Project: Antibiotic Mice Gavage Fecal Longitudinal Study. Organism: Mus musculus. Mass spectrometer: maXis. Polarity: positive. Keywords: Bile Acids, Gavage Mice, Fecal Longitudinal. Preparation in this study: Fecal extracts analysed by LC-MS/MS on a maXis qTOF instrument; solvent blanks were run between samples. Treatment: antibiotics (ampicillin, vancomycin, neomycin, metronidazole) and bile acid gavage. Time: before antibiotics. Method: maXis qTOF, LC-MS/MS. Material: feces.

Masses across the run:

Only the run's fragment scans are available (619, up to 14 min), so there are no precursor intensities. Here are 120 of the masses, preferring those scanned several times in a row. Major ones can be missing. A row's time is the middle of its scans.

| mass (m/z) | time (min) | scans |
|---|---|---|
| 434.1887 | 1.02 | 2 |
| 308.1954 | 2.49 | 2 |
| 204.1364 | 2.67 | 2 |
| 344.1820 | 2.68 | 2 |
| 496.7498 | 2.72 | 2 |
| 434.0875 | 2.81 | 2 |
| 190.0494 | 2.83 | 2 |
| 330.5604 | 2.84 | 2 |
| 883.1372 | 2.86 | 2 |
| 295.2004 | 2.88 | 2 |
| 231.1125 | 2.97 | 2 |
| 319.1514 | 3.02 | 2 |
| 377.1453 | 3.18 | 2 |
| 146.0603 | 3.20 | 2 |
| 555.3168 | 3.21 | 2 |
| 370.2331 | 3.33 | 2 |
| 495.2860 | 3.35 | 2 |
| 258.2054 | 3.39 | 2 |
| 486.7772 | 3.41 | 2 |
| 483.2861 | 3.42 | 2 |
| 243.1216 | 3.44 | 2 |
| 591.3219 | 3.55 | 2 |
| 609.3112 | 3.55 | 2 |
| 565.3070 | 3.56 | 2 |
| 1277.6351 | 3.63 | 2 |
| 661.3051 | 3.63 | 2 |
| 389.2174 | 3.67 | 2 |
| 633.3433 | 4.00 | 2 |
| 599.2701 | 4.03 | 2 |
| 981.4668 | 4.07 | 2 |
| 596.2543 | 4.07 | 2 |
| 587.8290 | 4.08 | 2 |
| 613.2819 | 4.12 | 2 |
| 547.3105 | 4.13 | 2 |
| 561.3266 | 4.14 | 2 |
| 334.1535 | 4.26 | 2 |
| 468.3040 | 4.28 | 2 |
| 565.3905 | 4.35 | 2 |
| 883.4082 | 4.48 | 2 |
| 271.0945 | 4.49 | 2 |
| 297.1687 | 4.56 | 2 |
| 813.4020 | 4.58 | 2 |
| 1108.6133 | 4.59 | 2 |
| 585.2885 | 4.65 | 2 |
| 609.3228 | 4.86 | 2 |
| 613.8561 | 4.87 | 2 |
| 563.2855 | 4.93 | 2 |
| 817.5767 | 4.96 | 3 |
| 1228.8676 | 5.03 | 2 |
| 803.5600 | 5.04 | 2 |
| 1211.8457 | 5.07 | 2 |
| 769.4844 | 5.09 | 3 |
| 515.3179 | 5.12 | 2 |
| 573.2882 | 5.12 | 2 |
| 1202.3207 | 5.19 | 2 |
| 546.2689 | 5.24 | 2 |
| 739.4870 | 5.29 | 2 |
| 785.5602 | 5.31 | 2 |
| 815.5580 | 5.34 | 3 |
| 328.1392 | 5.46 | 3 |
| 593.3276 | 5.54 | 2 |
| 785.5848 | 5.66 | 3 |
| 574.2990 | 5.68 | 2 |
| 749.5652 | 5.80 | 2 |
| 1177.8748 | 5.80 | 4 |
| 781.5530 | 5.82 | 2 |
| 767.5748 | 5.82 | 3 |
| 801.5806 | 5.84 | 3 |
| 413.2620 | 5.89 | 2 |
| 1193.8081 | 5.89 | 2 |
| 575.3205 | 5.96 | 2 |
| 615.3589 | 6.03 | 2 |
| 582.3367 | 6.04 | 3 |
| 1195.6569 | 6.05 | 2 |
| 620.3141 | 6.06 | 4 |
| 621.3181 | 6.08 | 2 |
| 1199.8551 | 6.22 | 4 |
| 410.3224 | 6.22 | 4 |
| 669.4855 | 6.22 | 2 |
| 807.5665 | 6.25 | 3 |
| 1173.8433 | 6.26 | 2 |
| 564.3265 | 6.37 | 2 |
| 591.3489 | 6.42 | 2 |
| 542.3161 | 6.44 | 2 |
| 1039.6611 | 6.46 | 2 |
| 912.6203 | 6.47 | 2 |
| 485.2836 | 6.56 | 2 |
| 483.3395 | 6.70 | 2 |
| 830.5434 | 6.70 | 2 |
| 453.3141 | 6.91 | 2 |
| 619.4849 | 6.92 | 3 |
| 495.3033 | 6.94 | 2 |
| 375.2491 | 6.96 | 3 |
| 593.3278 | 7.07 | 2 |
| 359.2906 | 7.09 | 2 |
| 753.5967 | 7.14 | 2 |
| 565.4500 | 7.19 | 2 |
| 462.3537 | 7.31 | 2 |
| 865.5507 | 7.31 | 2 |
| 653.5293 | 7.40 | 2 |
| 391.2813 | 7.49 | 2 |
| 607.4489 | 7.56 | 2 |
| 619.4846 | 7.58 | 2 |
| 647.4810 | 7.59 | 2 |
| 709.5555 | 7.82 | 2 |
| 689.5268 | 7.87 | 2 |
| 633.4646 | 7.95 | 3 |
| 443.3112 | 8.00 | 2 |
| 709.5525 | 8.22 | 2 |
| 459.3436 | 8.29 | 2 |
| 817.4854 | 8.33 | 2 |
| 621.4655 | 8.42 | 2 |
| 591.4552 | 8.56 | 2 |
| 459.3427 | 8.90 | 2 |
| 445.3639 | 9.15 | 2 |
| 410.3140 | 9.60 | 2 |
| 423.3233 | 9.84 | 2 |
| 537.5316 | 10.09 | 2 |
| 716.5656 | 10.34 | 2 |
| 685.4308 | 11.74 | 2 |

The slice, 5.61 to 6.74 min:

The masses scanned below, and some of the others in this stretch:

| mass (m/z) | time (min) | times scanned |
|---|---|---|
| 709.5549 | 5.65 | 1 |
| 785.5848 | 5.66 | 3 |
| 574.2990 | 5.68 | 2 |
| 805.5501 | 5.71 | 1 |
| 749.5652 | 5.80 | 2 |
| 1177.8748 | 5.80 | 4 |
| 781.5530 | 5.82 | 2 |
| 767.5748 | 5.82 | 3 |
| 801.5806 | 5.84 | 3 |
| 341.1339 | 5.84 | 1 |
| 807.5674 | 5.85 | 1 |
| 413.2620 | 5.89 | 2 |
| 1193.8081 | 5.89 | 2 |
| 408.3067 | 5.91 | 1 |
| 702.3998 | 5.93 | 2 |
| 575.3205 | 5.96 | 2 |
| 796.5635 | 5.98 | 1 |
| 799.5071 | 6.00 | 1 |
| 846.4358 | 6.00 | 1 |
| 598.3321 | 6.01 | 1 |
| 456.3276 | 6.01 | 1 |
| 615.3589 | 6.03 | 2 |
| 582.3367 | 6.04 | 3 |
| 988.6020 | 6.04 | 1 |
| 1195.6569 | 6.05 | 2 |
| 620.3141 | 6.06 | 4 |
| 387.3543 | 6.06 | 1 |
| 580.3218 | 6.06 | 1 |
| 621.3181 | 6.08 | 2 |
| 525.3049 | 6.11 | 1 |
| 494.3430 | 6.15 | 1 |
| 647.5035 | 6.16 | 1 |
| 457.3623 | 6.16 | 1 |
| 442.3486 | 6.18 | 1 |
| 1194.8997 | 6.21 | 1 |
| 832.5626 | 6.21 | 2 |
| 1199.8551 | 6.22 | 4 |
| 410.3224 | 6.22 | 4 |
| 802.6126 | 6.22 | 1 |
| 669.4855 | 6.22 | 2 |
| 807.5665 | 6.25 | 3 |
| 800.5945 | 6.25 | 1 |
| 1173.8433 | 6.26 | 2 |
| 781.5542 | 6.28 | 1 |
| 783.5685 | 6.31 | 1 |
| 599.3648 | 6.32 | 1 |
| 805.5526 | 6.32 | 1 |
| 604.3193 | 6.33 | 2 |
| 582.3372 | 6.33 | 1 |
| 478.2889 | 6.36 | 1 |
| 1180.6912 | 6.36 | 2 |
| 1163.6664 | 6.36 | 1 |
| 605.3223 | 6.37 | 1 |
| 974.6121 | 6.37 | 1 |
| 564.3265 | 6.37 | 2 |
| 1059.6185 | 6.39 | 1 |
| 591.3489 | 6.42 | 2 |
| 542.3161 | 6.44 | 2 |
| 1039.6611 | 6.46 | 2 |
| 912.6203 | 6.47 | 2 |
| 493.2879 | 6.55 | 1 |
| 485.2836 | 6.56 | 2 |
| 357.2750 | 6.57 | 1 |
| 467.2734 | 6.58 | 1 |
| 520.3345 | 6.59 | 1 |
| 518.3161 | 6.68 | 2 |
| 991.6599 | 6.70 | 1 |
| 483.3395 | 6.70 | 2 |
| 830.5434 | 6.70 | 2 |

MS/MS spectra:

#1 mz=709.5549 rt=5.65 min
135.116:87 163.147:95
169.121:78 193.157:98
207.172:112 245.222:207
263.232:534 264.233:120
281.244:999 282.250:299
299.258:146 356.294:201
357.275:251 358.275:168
Not annotated.

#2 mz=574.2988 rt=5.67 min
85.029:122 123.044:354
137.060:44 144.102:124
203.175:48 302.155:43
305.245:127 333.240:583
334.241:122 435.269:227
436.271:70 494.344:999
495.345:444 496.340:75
Ion C28H48NO9S+, likely [M+H]+ of C28H47NO9S; structure open. Estimated probability 0.89.
Structure candidates for C28H47NO9S [M+H]+, most likely first: C[N+](C)(C)CC(CC(=O)[O-])OC(=O)CCCCCCCCCCCCCCc1cc(O)cc(OS(=O)(=O)O)c1 (in silico), p=0.21; something else, p=0.79
Peaks: m/z 85.029 C4H5O2+; m/z 123.044 C7H7O2+; m/z 137.060 C8H9O2+; m/z 144.102 C7H14NO2+; m/z 302.155 C21H20NO+; m/z 333.240 C21H33O3+; m/z 494.344 C28H48NO6+ (SO3 lost)

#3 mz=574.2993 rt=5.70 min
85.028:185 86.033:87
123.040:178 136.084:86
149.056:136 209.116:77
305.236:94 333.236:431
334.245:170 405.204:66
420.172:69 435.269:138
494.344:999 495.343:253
Tentative composition C28H48NO9S+. A better scan would help confirm this.

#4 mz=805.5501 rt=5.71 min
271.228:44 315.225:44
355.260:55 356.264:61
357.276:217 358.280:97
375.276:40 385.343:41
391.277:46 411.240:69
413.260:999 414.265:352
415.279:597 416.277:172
Tentative composition C48H76NaO8+. The selected precursor is its M+2 isotope peak.

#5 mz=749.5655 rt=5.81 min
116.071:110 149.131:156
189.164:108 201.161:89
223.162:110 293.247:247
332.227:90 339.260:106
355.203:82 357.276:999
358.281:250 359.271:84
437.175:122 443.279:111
Fragments with one fitting formula: 149.131 C11H17+, 116.071 C5H10NO2+.

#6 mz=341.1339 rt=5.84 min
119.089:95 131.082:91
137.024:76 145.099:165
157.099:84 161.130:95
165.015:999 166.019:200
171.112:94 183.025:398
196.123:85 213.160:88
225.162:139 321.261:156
No confident match or formula.

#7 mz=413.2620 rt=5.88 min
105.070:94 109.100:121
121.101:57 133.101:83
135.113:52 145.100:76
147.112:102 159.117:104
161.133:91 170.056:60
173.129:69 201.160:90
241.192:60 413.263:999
Fragments with one fitting formula: 161.133 C12H17+, 159.117 C12H15+, 147.112 C6H15N2O2+, 133.101 C10H13+, 121.101 C9H13+, 109.100 C8H13+, 105.070 C8H9+.

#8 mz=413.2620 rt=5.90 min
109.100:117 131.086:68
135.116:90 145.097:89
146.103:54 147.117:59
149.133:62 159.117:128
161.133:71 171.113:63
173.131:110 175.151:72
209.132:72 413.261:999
Fragments with one fitting formula: 161.133 C12H17+, 159.117 C12H15+, 149.133 C11H17+, 147.117 C11H15+, 135.116 C10H15+, 131.086 C10H11+, 109.100 C8H13+.

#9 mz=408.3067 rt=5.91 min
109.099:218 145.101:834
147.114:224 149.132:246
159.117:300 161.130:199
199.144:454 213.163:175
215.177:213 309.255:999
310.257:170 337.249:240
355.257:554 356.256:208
Fragments with one fitting formula: 159.117 C12H15+, 149.132 C11H17+, 145.101 C11H13+.

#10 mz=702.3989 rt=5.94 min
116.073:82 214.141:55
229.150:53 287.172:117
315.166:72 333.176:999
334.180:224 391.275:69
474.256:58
No confident match or formula.

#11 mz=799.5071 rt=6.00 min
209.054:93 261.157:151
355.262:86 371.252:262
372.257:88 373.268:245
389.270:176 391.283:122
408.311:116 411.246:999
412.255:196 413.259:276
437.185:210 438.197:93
The ion is C48H72NaO8+. A better scan would help confirm this. Much of the strong signal is not assigned to this ion.

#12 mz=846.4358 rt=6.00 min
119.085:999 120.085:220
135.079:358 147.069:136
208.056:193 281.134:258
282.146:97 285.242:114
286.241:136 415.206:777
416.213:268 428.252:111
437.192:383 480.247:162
Tentative composition C48H64NO12+. This ion alone may not settle the call. Estimated probability 0.71.
Peaks: m/z 119.085 C9H11+; m/z 147.069 C9H9NO+•; m/z 285.242 C17H33O3+; m/z 415.206 C31H27O+; m/z 416.213 C16H34NO11+; m/z 437.192 C33H25O+

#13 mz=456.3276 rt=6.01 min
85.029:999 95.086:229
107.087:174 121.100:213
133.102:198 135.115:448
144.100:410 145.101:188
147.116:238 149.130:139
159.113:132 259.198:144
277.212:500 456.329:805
Fragments with one fitting formula: 147.116 C11H15+, 133.102 C10H13+, 95.086 C7H11+, 85.029 C4H5O2+.

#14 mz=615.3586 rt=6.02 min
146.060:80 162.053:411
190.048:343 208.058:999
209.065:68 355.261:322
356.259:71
Tentative composition C34H51N2O8+. Estimated probability 0.65. Class: Steroids and steroid derivatives.
Peaks: m/z 146.060 C9H8NO+; m/z 209.065 C7H13O7+; m/z 355.261 C24H35O2+; m/z 356.259 C23H34NO2+

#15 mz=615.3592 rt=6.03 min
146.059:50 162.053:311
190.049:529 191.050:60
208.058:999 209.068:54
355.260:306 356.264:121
Tentative composition C34H51N2O8+. Estimated probability 0.65.
Peaks: m/z 146.059 C9H8NO+; m/z 190.049 C10H8NO3+; m/z 355.260 C19H35N2O4+

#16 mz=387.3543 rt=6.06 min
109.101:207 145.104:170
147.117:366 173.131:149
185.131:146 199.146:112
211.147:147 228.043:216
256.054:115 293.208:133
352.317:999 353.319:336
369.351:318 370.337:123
Neutral losses: H2O + NH3 to 352.317. Fragments with one fitting formula: 147.117 C11H15+, 109.101 C8H13+.

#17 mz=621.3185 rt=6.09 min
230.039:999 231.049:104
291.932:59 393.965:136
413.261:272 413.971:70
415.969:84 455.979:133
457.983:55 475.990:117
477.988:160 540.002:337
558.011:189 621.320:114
Tentative composition C31H50NaO11+.

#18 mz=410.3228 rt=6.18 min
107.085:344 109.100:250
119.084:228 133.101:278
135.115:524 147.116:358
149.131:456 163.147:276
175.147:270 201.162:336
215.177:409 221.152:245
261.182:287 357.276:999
Tentative composition C24H44NO4+. A better scan would help confirm this.

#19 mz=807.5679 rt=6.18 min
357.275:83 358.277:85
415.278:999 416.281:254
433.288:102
Tentative composition C48H80NaO8+. A better scan would help confirm this.

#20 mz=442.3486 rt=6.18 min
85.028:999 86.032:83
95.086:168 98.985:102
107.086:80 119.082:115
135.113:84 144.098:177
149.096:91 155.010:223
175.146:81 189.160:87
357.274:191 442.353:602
Fragments with one fitting formula: 149.096 C10H13O+, 107.086 C8H11+, 95.086 C7H11+, 85.028 C4H5O2+.

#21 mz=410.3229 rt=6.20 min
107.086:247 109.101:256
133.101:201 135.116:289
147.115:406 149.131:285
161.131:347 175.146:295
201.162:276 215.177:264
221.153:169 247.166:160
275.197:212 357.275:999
Tentative composition C24H44NO4+. A better scan would help confirm this. Much of the strong signal is not assigned to this ion.

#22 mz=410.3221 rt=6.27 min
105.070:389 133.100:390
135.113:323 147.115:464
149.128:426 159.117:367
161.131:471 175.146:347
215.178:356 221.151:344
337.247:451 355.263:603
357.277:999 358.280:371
Fragments with one fitting formula: 159.117 C12H15+, 149.128 C6H17N2O2+, 105.070 C8H9+.

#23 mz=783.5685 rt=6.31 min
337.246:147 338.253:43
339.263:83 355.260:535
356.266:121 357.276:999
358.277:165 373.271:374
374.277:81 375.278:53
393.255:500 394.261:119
Tentative composition C48H77O8+. The selected precursor is its M+2 isotope peak.

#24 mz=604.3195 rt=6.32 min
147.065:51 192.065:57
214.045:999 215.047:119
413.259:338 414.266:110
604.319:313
Tentative composition C34H47NNaO7+. Estimated probability 0.64.
Structure candidates for C34H47NO7 [M+Na]+, most likely first: CC(CCC(=O)O)C1CCC2C3C(O)CC4CC(OC(=O)CC5C(=O)Nc6ccccc65)CCC4(C)C3CC(O)C12C (in silico), p=0.23; something else, p=0.77
Peaks: m/z 147.065 C6H11O4+; m/z 192.065 C10H10NO3+; m/z 604.319 precursor

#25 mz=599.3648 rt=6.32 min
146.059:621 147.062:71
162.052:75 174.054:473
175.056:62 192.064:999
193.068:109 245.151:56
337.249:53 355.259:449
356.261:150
Ion C34H51N2O7+, likely [M+NH4]+ of C34H47NO7; structure open. Estimated probability 0.95.
Structure candidates for C34H47NO7 [M+NH4]+, most likely first: CC(CCC(=O)O)C1CCC2C3C(O)CC4CC(OC(=O)CC5C(=O)Nc6ccccc65)CCC4(C)C3CC(O)C12C (in silico), p=0.15; something else, p=0.85
Peaks: m/z 174.054 C10H8NO2+; m/z 245.151 C11H21N2O4+; m/z 337.249 C19H33N2O3+; m/z 355.259 C19H35N2O4+

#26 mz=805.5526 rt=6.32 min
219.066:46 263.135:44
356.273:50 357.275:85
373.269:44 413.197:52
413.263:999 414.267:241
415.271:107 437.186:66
Tentative composition C48H78NaO8+. This ion alone may not settle the call. Estimated probability 0.65.
Peaks: m/z 219.066 C12H11O4+; m/z 357.275 C22H38NaO2+; m/z 373.269 C22H38NaO3+; m/z 413.197 C24H29O6+; m/z 413.263 C24H38NaO4+

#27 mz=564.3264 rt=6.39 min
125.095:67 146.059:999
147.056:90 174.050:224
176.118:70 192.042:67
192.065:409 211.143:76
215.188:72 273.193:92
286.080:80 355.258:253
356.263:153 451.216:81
Comes out with scan 25, and together they fit one molecule, C34H47NO7, as [M+NH4]+ there and [M+H-H2O]+ here. From this scan alone: No confident match or formula.

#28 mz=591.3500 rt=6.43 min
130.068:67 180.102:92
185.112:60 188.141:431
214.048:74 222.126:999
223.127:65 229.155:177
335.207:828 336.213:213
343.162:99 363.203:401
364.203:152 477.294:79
Tentative composition C34H47N4O5+. Estimated probability 0.63.
Peaks: m/z 180.102 C10H14NO2+; m/z 222.126 C13H18O3+•; m/z 229.155 C11H21N2O3+; m/z 335.207 C17H27N4O3+; m/z 363.203 C18H27N4O4+

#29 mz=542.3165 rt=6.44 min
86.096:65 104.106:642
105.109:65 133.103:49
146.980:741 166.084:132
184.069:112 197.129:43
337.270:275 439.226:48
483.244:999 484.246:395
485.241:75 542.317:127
The ion is C26H50NNaO7P+.

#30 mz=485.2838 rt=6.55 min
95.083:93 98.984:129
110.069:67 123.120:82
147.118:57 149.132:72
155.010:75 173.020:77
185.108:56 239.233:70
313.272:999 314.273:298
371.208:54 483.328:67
Probably LPG 16:0, C22H45O9P, as [M+H]+. Estimated probability 0.76.
Peaks: m/z 98.984 H4O4P+; m/z 149.132 C11H17+; m/z 155.010 C3H8O5P+; m/z 173.020 C3H10O6P+; m/z 313.272 C19H37O3+

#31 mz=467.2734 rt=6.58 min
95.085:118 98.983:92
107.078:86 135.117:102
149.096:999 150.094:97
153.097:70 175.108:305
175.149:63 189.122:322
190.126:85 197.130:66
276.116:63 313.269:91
Fragments with one fitting formula: 149.096 C10H13O+, 135.117 C10H15+, 95.085 C7H11+.

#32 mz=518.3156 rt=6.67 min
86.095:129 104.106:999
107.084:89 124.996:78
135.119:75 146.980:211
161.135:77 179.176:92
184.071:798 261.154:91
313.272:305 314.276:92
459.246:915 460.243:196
Fragments with one fitting formula: 104.106 C5H14NO+.

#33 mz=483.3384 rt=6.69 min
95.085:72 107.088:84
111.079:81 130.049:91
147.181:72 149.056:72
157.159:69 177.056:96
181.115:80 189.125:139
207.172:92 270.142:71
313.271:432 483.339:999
Fragments with one fitting formula: 130.049 C5H8NO3+, 95.085 C7H11+.

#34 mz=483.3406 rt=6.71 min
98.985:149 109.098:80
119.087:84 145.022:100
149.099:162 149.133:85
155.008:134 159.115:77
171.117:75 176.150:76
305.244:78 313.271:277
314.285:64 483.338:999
Fragments with one fitting formula: 171.117 C13H15+, 149.133 C11H17+.

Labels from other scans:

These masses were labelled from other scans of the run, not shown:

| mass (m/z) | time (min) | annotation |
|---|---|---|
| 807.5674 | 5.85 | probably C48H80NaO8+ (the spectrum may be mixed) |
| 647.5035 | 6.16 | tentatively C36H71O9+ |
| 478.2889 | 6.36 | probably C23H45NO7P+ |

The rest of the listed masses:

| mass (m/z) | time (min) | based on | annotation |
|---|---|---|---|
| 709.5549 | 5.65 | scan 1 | unlabelled |
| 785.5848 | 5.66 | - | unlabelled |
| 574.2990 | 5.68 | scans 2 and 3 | probably C28H47NO9S [M+H]+ |
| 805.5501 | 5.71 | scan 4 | perhaps an isotope peak of C48H76NaO8+ |
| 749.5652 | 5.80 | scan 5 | unlabelled |
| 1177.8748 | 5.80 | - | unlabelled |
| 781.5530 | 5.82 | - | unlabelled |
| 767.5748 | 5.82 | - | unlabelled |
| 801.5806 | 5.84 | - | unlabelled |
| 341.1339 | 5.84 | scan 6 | unlabelled |
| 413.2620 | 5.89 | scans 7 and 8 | unlabelled |
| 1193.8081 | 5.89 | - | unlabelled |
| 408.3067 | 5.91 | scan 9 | unlabelled |
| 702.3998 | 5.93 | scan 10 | unlabelled |
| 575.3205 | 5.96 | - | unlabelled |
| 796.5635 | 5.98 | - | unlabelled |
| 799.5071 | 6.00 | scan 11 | probably C48H72NaO8+ (the spectrum may be mixed) |
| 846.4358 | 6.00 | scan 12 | tentatively C48H64NO12+ |
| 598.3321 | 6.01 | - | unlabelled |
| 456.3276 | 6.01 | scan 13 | unlabelled |
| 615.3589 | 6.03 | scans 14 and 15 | tentatively C34H51N2O8+ |
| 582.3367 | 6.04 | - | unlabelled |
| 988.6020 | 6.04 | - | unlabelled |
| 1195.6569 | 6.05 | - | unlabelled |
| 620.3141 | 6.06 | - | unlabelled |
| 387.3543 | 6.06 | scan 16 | unlabelled |
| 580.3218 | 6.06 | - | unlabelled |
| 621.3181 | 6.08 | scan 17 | tentatively C31H50NaO11+ |
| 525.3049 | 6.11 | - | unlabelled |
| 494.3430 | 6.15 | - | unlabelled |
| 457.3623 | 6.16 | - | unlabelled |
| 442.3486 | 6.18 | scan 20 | unlabelled |
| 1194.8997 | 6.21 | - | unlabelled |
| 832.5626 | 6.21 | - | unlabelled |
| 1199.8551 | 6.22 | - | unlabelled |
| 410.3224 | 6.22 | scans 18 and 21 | tentatively C24H44NO4+ |
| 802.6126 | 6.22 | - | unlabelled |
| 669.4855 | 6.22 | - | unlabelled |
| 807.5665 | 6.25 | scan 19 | tentatively C48H80NaO8+ |
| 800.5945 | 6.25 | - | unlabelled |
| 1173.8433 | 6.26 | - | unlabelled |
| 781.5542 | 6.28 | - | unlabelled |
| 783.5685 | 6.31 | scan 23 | perhaps an isotope peak of C48H77O8+ |
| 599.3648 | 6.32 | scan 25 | probably C34H47NO7 [M+NH4]+ |
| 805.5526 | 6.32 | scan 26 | tentatively C48H78NaO8+ |
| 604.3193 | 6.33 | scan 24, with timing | probably [M+Na]+ of the molecule that gives 599.3648 (C34H47NO7) |
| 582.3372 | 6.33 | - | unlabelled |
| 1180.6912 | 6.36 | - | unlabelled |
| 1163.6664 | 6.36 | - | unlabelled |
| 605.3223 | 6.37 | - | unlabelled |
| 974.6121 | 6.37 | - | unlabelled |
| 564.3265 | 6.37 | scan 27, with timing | probably [M+H-H2O]+ of the molecule that gives 599.3648 (C34H47NO7) |
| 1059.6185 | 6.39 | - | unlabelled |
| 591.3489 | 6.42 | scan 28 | tentatively C34H47N4O5+ |
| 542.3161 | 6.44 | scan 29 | probably C26H50NNaO7P+ |
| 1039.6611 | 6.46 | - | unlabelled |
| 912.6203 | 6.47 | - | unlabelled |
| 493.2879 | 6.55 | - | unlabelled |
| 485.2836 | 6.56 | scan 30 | likely LPG 16:0, C22H45O9P [M+H]+ |
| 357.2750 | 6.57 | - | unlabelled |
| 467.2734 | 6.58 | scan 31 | unlabelled |
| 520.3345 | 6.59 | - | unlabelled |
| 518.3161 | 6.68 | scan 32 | unlabelled |
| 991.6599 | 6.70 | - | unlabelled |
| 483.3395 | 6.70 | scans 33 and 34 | unlabelled |
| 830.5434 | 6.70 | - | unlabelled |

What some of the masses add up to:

- At 6.32 min, 3 masses probably come from one molecule, C34H47NO7: 599.3648 [M+NH4]+, 604.3193 [M+Na]+ and 564.3265 [M+H-H2O]+.